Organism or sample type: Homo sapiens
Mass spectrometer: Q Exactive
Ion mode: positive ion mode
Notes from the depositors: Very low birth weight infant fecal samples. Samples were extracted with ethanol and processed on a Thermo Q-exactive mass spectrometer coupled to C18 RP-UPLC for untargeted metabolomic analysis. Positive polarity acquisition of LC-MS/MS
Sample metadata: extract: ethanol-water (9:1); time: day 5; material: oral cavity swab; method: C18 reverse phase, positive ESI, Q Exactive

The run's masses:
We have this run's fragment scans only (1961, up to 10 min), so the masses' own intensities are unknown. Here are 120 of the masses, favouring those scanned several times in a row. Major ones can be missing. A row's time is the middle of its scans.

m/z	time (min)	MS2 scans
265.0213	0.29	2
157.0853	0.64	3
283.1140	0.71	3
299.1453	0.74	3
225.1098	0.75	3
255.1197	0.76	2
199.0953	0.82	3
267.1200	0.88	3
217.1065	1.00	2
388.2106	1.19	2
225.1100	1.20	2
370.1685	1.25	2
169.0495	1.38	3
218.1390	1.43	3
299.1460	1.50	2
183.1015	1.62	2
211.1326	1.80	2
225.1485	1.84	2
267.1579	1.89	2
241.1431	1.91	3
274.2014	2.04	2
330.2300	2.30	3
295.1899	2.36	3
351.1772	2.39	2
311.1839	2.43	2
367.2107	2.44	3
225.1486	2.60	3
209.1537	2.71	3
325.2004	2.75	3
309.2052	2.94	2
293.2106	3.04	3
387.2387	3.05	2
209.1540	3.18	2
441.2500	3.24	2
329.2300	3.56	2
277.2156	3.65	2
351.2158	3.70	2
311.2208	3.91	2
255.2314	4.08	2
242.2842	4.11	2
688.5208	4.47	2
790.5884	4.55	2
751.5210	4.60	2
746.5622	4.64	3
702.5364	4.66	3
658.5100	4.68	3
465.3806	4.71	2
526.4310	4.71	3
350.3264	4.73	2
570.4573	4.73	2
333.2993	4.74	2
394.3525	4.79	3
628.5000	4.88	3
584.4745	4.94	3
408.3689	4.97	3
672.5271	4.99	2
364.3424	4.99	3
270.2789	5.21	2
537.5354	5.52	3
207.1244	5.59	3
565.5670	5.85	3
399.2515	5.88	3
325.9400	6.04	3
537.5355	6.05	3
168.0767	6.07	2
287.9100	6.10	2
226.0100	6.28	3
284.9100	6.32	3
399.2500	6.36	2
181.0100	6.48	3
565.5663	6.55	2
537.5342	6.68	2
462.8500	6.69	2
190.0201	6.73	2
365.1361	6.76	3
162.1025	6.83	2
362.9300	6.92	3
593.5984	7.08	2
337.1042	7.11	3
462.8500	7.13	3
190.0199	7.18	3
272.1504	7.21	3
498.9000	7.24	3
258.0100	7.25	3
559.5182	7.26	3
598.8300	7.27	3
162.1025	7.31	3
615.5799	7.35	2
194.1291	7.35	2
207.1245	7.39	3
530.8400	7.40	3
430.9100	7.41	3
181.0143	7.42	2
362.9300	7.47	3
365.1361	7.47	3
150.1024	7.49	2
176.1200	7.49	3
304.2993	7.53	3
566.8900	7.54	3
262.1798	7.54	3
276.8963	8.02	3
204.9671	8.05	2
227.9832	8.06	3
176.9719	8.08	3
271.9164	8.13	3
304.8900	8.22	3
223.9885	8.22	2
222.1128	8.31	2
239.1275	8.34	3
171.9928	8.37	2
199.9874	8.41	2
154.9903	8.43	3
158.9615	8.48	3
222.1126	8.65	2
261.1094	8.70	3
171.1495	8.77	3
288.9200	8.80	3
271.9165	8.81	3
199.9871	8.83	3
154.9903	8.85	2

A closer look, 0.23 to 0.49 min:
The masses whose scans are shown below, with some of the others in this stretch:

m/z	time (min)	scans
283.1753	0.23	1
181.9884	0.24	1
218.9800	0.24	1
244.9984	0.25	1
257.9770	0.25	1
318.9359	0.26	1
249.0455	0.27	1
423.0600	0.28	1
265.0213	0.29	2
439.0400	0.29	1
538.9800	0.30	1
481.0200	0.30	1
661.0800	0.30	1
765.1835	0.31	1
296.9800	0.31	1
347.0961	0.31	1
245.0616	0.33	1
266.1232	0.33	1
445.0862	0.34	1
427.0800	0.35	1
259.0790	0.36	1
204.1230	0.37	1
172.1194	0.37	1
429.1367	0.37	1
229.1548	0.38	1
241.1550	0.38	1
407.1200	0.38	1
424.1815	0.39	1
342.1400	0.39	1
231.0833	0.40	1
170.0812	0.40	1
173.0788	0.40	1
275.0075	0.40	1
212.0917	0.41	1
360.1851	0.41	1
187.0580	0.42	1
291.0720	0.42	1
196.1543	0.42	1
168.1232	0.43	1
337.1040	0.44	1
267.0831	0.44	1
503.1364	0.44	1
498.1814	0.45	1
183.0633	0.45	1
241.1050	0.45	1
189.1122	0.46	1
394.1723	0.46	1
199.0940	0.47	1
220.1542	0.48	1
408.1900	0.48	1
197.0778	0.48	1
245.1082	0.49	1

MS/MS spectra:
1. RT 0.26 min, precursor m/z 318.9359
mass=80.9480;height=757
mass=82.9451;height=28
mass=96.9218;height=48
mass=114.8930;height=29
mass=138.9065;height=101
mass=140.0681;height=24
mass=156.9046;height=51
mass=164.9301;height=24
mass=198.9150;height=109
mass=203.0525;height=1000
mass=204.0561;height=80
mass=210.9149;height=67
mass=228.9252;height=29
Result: Reads as inorganic or metal-containing ion. Confidence 0.80.

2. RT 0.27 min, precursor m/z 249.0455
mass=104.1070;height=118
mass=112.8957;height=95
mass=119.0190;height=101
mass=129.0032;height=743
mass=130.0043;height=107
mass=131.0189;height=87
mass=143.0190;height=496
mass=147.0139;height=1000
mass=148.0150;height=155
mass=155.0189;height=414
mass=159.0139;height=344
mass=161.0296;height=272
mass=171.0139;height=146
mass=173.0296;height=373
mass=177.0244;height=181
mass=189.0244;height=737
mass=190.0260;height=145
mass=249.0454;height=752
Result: Mass differences fit C2H4O2 to 189.0244.

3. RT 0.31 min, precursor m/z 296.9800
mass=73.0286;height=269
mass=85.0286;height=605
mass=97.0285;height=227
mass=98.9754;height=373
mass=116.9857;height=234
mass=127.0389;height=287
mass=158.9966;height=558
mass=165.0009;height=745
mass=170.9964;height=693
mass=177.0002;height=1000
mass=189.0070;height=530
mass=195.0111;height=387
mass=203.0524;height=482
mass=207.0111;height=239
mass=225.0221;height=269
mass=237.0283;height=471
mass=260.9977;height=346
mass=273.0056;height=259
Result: By mass alone: 85.0286 C4H5O2+, 73.0286 C3H5O2+.

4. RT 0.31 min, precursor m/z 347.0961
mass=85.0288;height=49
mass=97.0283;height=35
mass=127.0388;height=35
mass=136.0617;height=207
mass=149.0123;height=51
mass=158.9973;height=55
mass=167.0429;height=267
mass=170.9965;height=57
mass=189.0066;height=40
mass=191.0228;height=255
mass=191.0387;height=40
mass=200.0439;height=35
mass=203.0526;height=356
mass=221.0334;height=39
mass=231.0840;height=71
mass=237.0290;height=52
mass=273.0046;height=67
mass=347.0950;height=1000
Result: Ion formula probably C12H20NaO10+. This scan alone may not settle the call.

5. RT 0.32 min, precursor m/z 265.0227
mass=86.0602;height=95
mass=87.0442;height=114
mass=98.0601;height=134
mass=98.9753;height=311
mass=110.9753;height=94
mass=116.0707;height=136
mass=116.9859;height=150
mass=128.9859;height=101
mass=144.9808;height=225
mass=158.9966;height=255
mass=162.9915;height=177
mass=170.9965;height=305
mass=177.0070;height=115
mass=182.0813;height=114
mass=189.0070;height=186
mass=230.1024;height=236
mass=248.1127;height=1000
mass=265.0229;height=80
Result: Reads as calcium adduct ion (CaC7H13O8+). Confidence 0.52.

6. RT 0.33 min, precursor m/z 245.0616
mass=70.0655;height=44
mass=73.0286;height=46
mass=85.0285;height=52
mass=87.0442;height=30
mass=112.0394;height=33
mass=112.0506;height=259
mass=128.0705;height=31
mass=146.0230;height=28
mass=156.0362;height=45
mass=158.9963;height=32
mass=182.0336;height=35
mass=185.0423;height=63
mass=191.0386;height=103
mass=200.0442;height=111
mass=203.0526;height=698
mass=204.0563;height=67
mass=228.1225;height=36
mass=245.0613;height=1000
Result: By mass alone: 85.0285 C4H5O2+, 73.0286 C3H5O2+.

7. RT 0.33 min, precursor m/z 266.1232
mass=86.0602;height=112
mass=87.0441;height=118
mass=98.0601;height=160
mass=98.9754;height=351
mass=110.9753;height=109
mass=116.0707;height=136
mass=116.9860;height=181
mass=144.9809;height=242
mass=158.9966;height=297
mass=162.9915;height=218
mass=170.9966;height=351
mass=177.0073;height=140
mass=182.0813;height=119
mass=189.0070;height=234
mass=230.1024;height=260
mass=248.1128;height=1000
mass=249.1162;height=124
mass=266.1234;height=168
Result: Ion C10H20NO7+, likely [M+H]+ of C10H19NO7; structure open. Some main peaks are unassigned, so the spectrum may be mixed.

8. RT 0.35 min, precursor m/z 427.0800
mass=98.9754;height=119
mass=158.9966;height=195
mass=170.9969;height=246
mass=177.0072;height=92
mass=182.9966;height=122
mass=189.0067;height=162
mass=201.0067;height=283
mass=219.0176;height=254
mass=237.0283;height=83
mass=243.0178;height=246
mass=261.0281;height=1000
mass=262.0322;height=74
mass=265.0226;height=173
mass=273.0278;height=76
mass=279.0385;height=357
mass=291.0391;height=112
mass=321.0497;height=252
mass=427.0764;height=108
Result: Ranked ion formulas (unconfirmed): C17H19N2O9S+ 0.43.

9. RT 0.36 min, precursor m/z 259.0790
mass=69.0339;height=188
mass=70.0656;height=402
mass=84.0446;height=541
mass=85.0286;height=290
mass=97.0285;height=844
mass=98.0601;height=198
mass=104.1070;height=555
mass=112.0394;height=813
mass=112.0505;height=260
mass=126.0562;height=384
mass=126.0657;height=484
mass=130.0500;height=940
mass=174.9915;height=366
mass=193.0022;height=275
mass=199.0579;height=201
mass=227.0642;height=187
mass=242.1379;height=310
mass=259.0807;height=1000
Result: Mass differences fit C2H4O2 to 199.0579. By mass alone: 130.0500 C5H8NO3+, 126.0657 C5H8N3O+, 112.0394 C5H6NO2+, 85.0286 C4H5O2+, 84.0446 C4H6NO+, 70.0656 C4H8N+, 69.0339 C4H5O+. Possible markers: 84.0446 (glutamate or glutamine fragment), 70.0656 (proline immonium).

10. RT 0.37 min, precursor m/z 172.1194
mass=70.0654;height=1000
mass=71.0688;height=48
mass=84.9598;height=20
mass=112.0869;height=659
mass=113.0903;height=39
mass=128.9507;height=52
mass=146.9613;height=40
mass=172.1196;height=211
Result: Ion C6H14N5O+, likely [M+H]+ of C6H13N5O; structure open. Confidence 0.80.
Fragment ions: 70.0654: C4H8N+ | 112.0869: C5H10N3+ (CH4N2O lost) | 172.1196: precursor

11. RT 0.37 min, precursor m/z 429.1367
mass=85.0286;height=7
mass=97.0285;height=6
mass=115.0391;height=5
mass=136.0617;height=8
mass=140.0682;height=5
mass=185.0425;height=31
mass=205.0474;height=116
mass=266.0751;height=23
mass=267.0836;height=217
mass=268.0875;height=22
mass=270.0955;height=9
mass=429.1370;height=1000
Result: [M+Na]+ of C17H26O11; a weak lead is COc1cc(C(O)C(O)CO)cc(OC)c1OC1OC(CO)C(O)C(O)C1O or something close to it. Confidence 0.69.
Fragment ions: 185.0425: C6H10NaO5+ | 205.0474: C9H10NaO4+ | 266.0751: C11H15NaO6+• | 267.0836: C11H16NaO6+ | 429.1370: precursor

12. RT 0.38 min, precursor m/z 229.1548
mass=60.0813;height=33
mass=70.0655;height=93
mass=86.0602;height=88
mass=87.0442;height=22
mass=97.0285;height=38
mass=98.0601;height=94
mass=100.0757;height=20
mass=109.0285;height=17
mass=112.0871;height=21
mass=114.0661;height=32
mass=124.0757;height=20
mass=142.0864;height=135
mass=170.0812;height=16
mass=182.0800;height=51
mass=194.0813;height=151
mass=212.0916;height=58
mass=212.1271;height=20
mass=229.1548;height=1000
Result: Ion C11H21N2O3+, likely [M+H]+ of C11H20N2O3; structure open. This scan alone may not settle the call. Confidence 0.77.
Fragment ions: 60.0813: C3H10N+ | 70.0655: C4H8N+ | 86.0602: C4H8NO+ | 87.0442: C4H7O2+ | 97.0285: C5H5O2+ | 98.0601: C5H8NO+ | 100.0757: C5H10NO+ | 109.0285: C6H5O2+ | 124.0757: C7H10NO+ | 142.0864: C7H12NO2+ (C4H9NO lost) | 170.0812: C8H12NO3+ (C3H9N lost) | 212.1271: C11H18NO3+ (NH3 lost) | 229.1548: precursor

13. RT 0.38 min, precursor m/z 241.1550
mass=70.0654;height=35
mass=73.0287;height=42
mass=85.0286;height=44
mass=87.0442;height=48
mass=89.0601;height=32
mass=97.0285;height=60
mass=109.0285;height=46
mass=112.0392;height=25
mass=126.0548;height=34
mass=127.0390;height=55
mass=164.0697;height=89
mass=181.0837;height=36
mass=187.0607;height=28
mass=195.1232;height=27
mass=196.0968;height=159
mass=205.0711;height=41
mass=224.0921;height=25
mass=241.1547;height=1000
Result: Mass differences fit C2H7N to 196.0968. Ranked ion formulas (unconfirmed): C12H21N2O3+ 0.82. Top candidate: [M+H]+ of C12H20N2O3. Under C12H21N2O3+: peaks explained: 196.0968 C10H14NO3+, 164.0697 C9H10NO2+, 127.0390 C6H7O3+, 126.0548 C6H8NO2+, 112.0392 C5H6NO2+, 109.0285 C6H5O2+, 97.0285 C5H5O2+, 87.0442 C4H7O2+, 85.0286 C4H5O2+, 73.0287 C3H5O2+, 70.0654 C4H8N+.

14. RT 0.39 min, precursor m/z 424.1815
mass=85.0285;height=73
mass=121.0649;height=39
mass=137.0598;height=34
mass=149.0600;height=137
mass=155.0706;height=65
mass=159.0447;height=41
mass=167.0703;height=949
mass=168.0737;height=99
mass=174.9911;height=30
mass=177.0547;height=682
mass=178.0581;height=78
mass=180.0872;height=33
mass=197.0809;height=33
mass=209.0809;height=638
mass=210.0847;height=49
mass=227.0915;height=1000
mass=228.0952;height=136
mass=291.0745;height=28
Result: Comes out with scan 11, and the two masses fit one molecule, C17H26O11, as [M+Na]+ there and [M+NH4]+ here. So this ion is probably C17H30NO11+.
Ranked candidates for C17H26O11 [M+NH4]+: COc1cc(C(O)C(O)CO)cc(OC)c1OC1OC(CO)C(O)C(O)C1O 15% | COc1cc(C(O)C(CO)OC2OC(CO)C(O)C(O)C2O)cc(OC)c1O 13% | COc1cc(C(OC2OC(CO)C(O)C(O)C2O)C(O)CO)cc(OC)c1O 12% | COc1cc(C(O)C(O)COC2OC(CO)C(O)C(O)C2O)cc(OC)c1O 3% | other 57%
Fragment ions: 85.0285: C4H5O2+ | 149.0600: C9H9O2+ | 155.0706: C8H11O3+ | 159.0447: C10H7O2+ | 167.0703: C9H11O3+ | 177.0547: C10H9O3+ | 209.0809: C11H13O4+ | 227.0915: C11H15O5+

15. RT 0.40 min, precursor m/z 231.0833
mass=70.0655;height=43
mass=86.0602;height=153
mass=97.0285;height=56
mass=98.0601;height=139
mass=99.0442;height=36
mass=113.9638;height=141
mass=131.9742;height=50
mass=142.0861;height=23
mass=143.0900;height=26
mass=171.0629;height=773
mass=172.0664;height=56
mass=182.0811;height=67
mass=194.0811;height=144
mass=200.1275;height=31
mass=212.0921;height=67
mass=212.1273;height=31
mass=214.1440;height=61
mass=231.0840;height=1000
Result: Ion formula probably C8H16NaO6+. This scan alone may not settle the call. Confidence 0.81.
Fragment ions: 97.0285: C5H5O2+ | 99.0442: C5H7O2+ | 171.0629: C6H12NaO4+ (C2H4O2 lost) | 231.0840: precursor

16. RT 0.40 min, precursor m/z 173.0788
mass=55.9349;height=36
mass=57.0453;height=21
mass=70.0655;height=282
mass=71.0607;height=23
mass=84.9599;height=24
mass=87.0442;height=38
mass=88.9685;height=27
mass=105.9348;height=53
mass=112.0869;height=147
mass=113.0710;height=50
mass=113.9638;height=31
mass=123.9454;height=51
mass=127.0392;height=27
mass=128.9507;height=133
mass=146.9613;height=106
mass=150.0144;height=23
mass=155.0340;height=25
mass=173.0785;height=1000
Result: By mass alone: 113.0710 C5H9N2O+, 71.0607 C3H7N2+, 70.0655 C4H8N+, 57.0453 C2H5N2+. Possible markers: 70.0655 (proline immonium).

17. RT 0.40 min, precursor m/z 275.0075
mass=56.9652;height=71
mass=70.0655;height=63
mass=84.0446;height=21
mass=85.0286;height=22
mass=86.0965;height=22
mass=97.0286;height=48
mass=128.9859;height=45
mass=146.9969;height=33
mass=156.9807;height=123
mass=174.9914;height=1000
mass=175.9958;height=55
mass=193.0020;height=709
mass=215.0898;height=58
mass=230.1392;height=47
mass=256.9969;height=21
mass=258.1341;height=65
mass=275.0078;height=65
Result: Reads as metal adduct ion. Confidence 0.89.

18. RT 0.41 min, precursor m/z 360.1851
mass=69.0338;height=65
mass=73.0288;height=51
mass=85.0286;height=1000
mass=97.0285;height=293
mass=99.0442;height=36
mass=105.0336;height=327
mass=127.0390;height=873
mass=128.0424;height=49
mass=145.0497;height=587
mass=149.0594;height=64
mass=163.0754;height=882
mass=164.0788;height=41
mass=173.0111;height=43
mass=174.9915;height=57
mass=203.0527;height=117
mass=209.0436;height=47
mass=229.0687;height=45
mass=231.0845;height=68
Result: Ion C13H30NO10+, likely [M+NH4]+ of C13H26O10; structure open. This scan alone may not settle the call. Confidence 0.74.
Fragment ions: 69.0338: C4H5O+ | 73.0288: C3H5O2+ | 85.0286: C4H5O2+ | 97.0285: C5H5O2+ | 105.0336: C7H5O+ | 127.0390: C6H7O3+ | 145.0497: C6H9O4+ | 149.0594: C9H9O2+ | 163.0754: C10H11O2+

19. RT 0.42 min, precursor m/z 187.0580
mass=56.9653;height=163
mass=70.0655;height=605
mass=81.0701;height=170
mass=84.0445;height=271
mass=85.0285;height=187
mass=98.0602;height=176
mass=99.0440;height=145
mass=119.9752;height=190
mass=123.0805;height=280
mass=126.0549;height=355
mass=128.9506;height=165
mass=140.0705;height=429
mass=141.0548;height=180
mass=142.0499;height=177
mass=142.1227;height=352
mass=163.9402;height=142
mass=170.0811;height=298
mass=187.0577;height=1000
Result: By mass alone: 142.0499 C6H8NO3+, 84.0445 C4H6NO+. Possible markers: 84.0445 (glutamate or glutamine fragment).

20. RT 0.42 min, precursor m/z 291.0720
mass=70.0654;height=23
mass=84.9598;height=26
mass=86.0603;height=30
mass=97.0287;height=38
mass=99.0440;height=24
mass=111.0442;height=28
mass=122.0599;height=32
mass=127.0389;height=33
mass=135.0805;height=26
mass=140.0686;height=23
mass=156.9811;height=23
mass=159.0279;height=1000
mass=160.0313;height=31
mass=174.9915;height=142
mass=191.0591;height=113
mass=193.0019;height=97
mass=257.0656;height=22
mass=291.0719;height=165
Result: Likely Inosine, O=c1nc[nH]c2c1ncn2C1OC(CO)C(O)C1O (C10H12N4O5, [M+Na]+). Confidence 0.84. Class: Purine nucleosides.
Ranked candidates for C10H12N4O5 [M+Na]+: Inosine, O=c1nc[nH]c2c1ncn2C1OC(CO)C(O)C1O 84% | other 16%
Fragment ions: 159.0279: C5H4N4NaO+ | 291.0719: precursor

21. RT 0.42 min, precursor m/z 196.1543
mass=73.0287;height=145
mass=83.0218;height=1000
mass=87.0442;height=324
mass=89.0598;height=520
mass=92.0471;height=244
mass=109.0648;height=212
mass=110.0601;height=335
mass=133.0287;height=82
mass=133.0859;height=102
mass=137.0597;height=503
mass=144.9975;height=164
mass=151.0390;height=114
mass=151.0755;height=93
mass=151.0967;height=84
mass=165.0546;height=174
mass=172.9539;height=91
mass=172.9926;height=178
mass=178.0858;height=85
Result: Composition C8H22NO4+; not identified further. This scan alone may not settle the call.

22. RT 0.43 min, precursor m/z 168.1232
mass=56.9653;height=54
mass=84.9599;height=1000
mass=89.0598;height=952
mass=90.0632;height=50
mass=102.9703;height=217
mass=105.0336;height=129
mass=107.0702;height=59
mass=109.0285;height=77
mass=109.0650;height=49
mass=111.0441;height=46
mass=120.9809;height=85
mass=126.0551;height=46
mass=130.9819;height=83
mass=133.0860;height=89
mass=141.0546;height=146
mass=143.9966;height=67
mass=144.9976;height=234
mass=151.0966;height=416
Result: Composition C6H18NO4+; not identified further. Some main peaks are unassigned, so the spectrum may be mixed.

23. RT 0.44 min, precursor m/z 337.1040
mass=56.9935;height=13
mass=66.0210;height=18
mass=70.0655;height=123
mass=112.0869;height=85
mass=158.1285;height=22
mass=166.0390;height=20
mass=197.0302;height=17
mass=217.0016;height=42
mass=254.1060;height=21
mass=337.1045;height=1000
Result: By mass alone: 158.1285 C7H16N3O+, 70.0655 C4H8N+. Possible markers: 70.0655 (proline immonium).

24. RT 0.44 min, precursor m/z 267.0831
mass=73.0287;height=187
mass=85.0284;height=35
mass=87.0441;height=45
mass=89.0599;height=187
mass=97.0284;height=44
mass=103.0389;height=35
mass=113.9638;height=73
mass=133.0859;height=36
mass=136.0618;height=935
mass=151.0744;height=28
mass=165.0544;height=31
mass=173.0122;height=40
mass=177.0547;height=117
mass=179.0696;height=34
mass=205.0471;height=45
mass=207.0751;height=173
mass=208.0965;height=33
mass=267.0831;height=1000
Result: Ion formula probably C11H16NaO6+. This scan alone may not settle the call.

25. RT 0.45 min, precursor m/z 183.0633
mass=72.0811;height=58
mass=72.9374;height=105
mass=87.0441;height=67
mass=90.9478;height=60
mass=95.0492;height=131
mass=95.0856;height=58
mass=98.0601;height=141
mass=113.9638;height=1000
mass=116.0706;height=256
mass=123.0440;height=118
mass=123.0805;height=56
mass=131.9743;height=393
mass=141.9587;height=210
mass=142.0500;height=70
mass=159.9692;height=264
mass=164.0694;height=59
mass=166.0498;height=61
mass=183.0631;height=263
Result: Composition C7H12NaO4+; not identified further. Another ion of the same compound would help confirm this. Some main peaks are unassigned, so the spectrum may be mixed.

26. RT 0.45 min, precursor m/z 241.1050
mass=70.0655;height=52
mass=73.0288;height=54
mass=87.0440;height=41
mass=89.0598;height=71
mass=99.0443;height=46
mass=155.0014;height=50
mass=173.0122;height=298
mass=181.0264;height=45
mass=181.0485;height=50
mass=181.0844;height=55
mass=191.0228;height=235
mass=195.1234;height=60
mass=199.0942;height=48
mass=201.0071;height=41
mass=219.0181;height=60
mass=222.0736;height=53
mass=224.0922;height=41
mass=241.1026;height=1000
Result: Mass differences fit C2H2O to 199.0942, C2H4O2 to 181.0844. By mass alone: 89.0598 C4H9O2+, 87.0440 C4H7O2+, 73.0288 C3H5O2+, 70.0655 C4H8N+. Possible markers: 89.0598 (polyethylene glycol unit), 70.0655 (proline immonium).

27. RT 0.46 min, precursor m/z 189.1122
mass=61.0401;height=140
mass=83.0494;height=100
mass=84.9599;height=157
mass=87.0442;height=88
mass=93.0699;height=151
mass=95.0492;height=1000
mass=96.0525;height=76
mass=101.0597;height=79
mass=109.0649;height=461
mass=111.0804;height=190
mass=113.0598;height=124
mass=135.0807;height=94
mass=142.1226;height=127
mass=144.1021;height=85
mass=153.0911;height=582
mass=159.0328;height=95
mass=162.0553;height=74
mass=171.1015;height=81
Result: Ion C9H17O4+, likely [M+H]+ of C9H16O4; structure open. Confidence 0.80.
Fragment ions: 83.0494: C5H7O+ | 87.0442: C4H7O2+ | 93.0699: C7H9+ | 95.0492: C6H7O+ | 101.0597: C5H9O2+ (C4H8O2 lost) | 109.0649: C7H9O+ | 111.0804: C7H11O+ (C2H6O3 lost) | 113.0598: C6H9O2+ (C3H8O2 lost) | 135.0807: C9H11O+ (3 H2O lost) | 153.0911: C9H13O2+ (2 H2O lost) | 171.1015: C9H15O3+ (H2O lost)

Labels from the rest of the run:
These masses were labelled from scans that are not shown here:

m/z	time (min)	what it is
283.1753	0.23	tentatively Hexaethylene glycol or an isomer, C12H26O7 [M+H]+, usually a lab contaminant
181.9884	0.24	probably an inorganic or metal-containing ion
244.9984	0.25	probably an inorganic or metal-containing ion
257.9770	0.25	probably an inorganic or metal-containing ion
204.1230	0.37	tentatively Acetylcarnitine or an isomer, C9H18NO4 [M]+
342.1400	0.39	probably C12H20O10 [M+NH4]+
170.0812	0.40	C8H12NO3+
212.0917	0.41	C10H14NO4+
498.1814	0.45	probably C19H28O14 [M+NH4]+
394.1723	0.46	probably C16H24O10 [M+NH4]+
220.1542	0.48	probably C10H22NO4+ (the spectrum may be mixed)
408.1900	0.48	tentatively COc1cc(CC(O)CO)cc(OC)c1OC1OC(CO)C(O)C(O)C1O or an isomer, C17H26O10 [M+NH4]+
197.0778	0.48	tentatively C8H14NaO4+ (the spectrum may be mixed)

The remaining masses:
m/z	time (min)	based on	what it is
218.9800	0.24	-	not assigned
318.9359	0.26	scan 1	probably an inorganic or metal-containing ion
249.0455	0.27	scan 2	not assigned
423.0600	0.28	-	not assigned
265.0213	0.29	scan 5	probably a calcium adduct ion
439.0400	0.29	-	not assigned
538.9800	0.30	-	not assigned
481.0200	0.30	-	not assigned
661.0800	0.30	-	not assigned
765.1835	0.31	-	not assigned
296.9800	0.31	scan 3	not assigned
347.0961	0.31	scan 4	tentatively C12H20NaO10+
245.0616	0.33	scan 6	not assigned
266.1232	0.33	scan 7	probably C10H19NO7 [M+H]+ (the spectrum may be mixed)
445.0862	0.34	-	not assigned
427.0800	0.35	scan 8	not assigned
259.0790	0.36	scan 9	not assigned
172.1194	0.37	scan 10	probably C6H13N5O [M+H]+
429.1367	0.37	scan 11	tentatively COc1cc(C(O)C(O)CO)cc(OC)c1OC1OC(CO)C(O)C(O)C1O or an isomer, C17H26O11 [M+Na]+
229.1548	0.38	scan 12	probably C11H20N2O3 [M+H]+
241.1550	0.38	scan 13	not assigned
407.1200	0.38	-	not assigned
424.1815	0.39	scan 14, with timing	probably [M+NH4]+ of the molecule that gives 429.1367 (C17H26O11)
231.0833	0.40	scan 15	tentatively C8H16NaO6+
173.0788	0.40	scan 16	not assigned
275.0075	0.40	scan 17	probably a metal adduct ion
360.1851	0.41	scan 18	probably C13H26O10 [M+NH4]+
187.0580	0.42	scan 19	not assigned
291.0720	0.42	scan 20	likely Inosine, C10H12N4O5 [M+Na]+
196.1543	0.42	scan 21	probably C8H22NO4+
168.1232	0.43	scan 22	probably C6H18NO4+ (the spectrum may be mixed)
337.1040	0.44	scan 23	not assigned
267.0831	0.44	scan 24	tentatively C11H16NaO6+
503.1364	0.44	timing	probably [M+Na]+ of the molecule that gives 498.1814 (C19H28O14)
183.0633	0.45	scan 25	probably C7H12NaO4+ (the spectrum may be mixed)
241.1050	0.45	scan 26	not assigned
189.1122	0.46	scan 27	probably C9H16O4 [M+H]+
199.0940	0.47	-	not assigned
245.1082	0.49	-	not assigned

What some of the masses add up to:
- At 0.37 min, 2 masses probably come from one molecule, tentatively COc1cc(C(O)C(O)CO)cc(OC)c1OC1OC(CO)C(O)C(O)C1O or an isomer (C17H26O11): 429.1367 [M+Na]+ and 424.1815 [M+NH4]+.
- At 0.45 min, 2 masses probably come from one molecule, C19H28O14: 498.1814 [M+NH4]+ and 503.1364 [M+Na]+.